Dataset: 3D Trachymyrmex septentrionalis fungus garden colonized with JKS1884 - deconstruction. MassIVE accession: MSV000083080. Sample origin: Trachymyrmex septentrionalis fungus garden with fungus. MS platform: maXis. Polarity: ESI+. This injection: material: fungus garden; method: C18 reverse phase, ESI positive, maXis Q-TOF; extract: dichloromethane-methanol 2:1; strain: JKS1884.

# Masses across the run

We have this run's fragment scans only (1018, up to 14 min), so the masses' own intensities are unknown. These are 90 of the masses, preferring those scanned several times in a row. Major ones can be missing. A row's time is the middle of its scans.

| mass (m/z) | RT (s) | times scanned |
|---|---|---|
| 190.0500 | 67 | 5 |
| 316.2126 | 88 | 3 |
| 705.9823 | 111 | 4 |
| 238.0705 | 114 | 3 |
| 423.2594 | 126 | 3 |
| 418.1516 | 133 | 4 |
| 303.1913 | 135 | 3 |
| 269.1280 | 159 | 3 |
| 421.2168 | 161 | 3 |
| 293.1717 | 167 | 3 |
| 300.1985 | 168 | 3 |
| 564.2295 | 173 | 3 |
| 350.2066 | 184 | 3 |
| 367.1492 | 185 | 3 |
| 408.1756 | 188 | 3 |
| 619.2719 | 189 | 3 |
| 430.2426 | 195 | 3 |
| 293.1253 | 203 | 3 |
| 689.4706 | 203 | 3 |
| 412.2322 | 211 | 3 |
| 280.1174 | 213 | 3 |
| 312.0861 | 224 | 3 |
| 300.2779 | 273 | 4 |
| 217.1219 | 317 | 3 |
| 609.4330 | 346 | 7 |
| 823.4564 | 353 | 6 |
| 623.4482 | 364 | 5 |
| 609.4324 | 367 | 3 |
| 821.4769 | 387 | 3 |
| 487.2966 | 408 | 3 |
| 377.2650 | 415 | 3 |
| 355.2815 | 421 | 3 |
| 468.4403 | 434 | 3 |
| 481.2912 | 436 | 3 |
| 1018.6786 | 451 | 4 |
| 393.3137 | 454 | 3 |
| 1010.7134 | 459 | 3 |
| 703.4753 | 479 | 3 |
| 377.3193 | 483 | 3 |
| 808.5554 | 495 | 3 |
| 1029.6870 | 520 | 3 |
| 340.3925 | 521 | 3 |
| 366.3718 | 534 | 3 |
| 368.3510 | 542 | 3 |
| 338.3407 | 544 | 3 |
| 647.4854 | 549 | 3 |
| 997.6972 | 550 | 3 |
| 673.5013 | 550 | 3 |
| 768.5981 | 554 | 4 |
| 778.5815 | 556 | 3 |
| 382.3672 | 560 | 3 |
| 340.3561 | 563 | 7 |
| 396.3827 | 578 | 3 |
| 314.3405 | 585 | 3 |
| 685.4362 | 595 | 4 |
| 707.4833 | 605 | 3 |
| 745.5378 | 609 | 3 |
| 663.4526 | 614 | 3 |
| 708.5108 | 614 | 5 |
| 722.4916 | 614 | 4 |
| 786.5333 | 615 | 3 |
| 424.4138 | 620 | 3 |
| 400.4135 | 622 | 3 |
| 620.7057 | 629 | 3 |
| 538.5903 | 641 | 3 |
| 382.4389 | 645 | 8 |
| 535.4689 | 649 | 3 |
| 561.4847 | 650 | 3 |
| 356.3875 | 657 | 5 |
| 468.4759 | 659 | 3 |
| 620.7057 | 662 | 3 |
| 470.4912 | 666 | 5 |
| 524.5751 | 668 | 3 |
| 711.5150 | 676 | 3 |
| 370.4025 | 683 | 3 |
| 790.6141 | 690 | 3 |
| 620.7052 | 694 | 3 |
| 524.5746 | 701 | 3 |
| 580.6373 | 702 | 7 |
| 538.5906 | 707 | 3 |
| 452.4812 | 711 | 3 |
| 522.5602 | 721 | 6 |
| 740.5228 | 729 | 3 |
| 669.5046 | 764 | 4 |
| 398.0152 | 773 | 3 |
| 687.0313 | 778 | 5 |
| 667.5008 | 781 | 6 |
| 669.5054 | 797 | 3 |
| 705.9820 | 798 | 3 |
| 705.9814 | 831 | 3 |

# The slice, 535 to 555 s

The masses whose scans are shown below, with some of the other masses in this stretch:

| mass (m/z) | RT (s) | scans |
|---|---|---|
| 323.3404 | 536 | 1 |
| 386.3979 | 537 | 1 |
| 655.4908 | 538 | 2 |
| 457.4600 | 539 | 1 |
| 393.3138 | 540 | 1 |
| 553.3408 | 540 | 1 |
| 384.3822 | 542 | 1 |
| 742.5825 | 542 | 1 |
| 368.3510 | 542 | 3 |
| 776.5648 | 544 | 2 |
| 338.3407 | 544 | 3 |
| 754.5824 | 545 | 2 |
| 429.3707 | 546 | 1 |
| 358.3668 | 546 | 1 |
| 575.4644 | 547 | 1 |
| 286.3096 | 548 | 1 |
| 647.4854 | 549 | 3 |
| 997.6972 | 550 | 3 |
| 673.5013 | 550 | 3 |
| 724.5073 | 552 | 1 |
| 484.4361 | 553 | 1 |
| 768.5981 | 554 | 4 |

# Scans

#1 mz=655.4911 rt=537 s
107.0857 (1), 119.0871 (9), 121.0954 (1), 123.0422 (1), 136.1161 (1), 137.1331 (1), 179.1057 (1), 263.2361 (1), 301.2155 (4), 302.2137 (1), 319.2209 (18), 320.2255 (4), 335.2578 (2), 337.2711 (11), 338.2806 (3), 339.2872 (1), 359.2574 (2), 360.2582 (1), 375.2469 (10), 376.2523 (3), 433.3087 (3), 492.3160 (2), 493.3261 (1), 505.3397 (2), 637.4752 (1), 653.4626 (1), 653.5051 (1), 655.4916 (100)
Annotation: Tentative composition C39H68NaO6+. This scan alone may not settle the call.

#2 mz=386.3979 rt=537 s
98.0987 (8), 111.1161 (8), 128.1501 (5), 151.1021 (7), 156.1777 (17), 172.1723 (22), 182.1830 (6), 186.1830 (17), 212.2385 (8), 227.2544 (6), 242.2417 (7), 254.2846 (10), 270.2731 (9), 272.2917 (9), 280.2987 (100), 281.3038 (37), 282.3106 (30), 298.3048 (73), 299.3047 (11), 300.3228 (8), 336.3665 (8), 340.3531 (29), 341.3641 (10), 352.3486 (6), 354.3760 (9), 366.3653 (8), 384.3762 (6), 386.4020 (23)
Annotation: Tentative composition C24H52NO2+. Some main peaks are unassigned, so the spectrum may be mixed.

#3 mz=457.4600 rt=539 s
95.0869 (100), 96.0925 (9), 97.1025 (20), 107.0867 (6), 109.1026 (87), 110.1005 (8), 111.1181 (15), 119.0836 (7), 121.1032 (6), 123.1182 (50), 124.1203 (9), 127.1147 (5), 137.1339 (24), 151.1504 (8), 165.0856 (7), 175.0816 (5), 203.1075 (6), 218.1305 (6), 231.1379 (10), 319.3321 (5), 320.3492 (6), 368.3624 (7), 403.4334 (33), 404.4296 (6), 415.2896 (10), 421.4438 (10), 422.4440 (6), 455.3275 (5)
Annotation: Ion C29H61O3+, likely [M+H]+ of C29H60O3; structure open.

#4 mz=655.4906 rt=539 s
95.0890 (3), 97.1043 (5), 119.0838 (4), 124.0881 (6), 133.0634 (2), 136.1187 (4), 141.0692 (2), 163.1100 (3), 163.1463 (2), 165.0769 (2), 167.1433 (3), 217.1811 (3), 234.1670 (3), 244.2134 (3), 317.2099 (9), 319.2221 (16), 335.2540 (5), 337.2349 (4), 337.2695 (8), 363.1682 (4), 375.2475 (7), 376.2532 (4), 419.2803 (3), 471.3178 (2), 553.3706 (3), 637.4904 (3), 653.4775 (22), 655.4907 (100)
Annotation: Tentative composition C39H68NaO6+. This scan alone may not settle the call.

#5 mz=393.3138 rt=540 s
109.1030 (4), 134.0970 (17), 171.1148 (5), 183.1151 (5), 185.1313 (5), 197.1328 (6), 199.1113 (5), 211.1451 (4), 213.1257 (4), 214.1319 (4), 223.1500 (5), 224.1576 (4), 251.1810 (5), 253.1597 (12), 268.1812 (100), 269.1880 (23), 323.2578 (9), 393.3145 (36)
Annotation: Tentative composition C28H41O+. This scan alone may not settle the call. Estimated probability 0.77.
Ranked candidates: 1alpha,25-dihydroxyvitamin D2, C=C1C(=CC=C2CCCC3(C)C2CCC3C(C)C=CC(C)C(C)(C)O)CC(O)CC1O as [M+H-2H2O]+ 0.16 | ergosta-7,9(11),22-trien-3beta,5beta,6beta-triol, CC(C)C(C)C=CC(C)C1CCC2C3=CC(O)C4(O)CC(O)CCC4(C)C3=CCC21C as [M+H-2H2O]+ 0.05 | C=C(C=CC(C)C1CCC2C3=CC=C4CCCCC4(C)C3CCC21C)C(C)C=O as [M+H]+ 0.04 | none of these 0.75
Fragment ions: 197.1328: C15H17+ | 199.1113: C14H15O+ | 251.1810: C19H23+ | 253.1597: C18H21O+ | 268.1812: C19H24O+• | 393.3145: C28H41O+ precursor

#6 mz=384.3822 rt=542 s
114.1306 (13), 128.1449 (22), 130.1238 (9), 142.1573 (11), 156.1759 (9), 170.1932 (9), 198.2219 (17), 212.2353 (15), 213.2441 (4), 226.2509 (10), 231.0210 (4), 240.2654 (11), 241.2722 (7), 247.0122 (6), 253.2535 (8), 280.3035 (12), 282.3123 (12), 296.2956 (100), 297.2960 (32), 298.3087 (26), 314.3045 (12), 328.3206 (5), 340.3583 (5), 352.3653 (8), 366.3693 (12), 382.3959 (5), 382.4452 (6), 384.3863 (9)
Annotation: The ion is C24H50NO2+. This scan alone may not settle the call.

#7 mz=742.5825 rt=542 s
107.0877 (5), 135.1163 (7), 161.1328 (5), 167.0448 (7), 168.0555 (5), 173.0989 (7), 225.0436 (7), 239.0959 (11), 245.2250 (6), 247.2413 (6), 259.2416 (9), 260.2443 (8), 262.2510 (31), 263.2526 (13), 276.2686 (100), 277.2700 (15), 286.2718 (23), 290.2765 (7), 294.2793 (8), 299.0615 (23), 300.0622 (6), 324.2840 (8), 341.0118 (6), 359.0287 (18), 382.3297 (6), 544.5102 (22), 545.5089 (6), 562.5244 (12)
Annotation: Tentative composition C42H80NO9+. This scan alone may not settle the call.

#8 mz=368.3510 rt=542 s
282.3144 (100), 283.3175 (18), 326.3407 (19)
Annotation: Tentative composition C23H46NO2+. This scan alone may not settle the call.

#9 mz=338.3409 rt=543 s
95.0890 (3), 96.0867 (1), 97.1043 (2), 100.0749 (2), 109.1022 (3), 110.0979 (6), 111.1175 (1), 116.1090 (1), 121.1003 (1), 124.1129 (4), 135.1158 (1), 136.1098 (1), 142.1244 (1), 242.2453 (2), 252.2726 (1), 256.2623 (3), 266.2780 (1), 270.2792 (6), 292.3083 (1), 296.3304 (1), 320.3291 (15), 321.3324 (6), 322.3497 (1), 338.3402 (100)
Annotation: The ion is C22H44NO+. This scan alone may not settle the call.

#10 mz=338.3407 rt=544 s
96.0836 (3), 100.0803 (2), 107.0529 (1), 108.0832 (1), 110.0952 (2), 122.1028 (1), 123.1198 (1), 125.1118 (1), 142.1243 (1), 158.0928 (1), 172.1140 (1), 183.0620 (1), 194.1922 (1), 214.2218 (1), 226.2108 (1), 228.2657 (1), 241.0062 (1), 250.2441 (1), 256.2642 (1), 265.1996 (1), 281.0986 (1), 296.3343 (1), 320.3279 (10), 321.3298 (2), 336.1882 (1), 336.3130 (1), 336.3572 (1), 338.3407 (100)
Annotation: The ion is C22H44NO+. This scan alone may not settle the call.

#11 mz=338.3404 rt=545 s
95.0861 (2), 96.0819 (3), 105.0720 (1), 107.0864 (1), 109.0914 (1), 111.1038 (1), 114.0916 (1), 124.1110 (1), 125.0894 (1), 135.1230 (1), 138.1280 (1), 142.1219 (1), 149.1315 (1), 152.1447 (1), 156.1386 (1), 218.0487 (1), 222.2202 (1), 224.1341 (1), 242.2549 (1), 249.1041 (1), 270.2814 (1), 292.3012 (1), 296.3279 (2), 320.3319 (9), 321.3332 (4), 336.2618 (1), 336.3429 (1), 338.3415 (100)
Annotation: Tentative composition C22H44NO+. Estimated probability 0.84.
Ranked candidates for C22H43NO [M+H]+: (NZ)-N-(2-hexadecylcyclohexylidene)hydroxylamine, CCCCCCCCCCCCCCCCC1CCCCC1=NO 0.14 | 3-decylidene-2-(hexylamino)cyclohexan-1-ol, CCCCCCCCCC=C1CCCC(O)C1NCCCCCC 0.05 | none of these 0.81
Fragment ions: 95.0861: C7H11+ | 96.0819: C6H10N+ | 107.0864: C8H11+ | 114.0916: C6H12NO+ | 138.1280: C9H16N+ | 156.1386: C9H18NO+ | 292.3012: C20H38N+ | 320.3319: C22H42N+ | 338.3415: C22H44NO+ precursor

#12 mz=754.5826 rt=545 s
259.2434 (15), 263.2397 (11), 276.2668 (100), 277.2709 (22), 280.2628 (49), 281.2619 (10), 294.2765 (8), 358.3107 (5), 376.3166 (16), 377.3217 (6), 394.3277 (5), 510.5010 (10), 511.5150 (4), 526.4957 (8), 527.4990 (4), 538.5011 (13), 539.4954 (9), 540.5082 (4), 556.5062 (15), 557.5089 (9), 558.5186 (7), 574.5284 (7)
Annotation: Tentative composition C43H80NO9+. Another ion of the same compound would help confirm this.

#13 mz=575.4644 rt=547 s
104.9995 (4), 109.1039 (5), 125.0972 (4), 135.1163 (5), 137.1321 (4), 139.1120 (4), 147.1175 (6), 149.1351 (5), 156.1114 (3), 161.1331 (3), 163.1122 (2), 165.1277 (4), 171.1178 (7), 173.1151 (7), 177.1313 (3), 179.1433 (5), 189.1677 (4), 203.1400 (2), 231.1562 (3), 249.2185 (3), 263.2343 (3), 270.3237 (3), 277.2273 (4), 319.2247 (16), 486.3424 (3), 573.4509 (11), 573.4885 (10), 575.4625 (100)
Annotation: Small ions: 171.1178 C13H15+, 163.1122 C11H15O+, 161.1331 C12H17+, 147.1175 C11H15+, 137.1321 C10H17+, 135.1163 C10H15+, 125.0972 C8H13O+. Formula: undetermined. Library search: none.

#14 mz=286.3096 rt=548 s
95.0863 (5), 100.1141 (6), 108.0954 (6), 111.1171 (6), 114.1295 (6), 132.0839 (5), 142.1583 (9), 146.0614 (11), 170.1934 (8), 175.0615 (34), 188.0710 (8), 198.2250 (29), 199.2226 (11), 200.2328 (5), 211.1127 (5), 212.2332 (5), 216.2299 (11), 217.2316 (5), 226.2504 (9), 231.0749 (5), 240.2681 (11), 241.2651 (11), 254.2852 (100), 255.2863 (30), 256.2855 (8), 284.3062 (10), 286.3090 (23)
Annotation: Tentative composition C18H40NO+.

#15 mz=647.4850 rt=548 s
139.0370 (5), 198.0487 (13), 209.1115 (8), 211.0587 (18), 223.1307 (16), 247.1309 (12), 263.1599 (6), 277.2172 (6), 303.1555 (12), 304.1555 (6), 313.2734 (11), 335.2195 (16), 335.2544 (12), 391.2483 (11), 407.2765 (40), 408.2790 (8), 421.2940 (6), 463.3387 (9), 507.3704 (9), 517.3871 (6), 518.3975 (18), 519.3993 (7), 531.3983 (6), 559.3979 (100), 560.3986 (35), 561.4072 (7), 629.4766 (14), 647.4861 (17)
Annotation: Tentative composition C37H68NaO7+.
Fragment ions: 139.0370: C5H8NaO3+ | 211.0587: C8H12NaO5+ | 223.1307: C11H20NaO3+ | 247.1309: C13H20NaO3+ | 277.2172: C18H29O2+ | 303.1555: C16H24NaO4+ | 313.2734: C19H37O3+ | 335.2195: C18H32NaO4+ | 335.2544: C19H36NaO3+ | 391.2483: C21H36NaO5+ | 407.2765: C22H40NaO5+ | 463.3387: C26H48NaO5+ | 507.3704: C30H51O6+ | 517.3871: C30H54NaO5+ | 559.3979: C32H56NaO6+ | 629.4766: C37H66NaO6+ | 647.4861: C37H68NaO7+ precursor

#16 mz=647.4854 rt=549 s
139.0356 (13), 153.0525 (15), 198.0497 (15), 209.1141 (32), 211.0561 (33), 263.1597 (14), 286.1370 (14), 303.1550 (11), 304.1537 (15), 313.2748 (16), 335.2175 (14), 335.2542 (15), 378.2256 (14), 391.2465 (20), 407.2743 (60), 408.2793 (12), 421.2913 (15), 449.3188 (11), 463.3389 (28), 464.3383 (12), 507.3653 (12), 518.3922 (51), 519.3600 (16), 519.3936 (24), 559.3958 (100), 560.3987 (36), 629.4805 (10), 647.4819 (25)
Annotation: Tentative composition C37H68NaO7+.
Fragment ions: 153.0525: C6H10NaO3+ | 209.1141: C10H18NaO3+ | 313.2748: C19H37O3+ | 391.2465: C21H36NaO5+ | 421.2913: C23H42NaO5+ | 463.3389: C26H48NaO5+ | 507.3653: C28H52NaO6+ | 559.3958: C32H56NaO6+ | 647.4819: C37H68NaO7+ precursor

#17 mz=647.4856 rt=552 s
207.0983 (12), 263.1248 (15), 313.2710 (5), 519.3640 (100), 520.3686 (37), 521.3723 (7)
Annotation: Formula: undetermined. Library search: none.

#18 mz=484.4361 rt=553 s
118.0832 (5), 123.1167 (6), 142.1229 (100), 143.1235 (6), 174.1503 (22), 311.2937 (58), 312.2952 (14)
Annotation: Tentative composition C29H58NO4+. Estimated probability 0.89. Likely class: Fatty Acyls. This scan alone may not settle the call.
Fragment ions: 123.1167: C9H15+ | 142.1229: C8H16NO+ | 311.2937: C20H39O2+

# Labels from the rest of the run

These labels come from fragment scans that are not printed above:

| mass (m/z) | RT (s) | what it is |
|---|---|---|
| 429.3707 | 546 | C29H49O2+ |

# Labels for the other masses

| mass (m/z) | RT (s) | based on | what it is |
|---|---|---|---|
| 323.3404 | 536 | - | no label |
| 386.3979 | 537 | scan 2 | tentatively C24H52NO2+ (the spectrum may be mixed) |
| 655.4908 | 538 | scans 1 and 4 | tentatively C39H68NaO6+ |
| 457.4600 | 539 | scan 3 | probably C29H60O3 [M+H]+ |
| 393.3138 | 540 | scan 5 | tentatively C28H41O+ |
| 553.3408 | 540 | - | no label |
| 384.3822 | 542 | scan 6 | probably C24H50NO2+ |
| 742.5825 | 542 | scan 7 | tentatively C42H80NO9+ |
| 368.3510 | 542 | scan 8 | tentatively C23H46NO2+ |
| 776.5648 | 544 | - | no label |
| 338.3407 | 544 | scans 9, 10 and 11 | probably C22H44NO+ |
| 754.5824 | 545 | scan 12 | tentatively C43H80NO9+ |
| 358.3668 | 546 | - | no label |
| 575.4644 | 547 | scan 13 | no label |
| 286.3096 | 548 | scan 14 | tentatively C18H40NO+ |
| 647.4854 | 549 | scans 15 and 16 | tentatively C37H68NaO7+ |
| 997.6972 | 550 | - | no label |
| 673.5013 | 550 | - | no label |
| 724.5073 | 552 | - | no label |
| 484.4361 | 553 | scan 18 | tentatively C29H58NO4+ |
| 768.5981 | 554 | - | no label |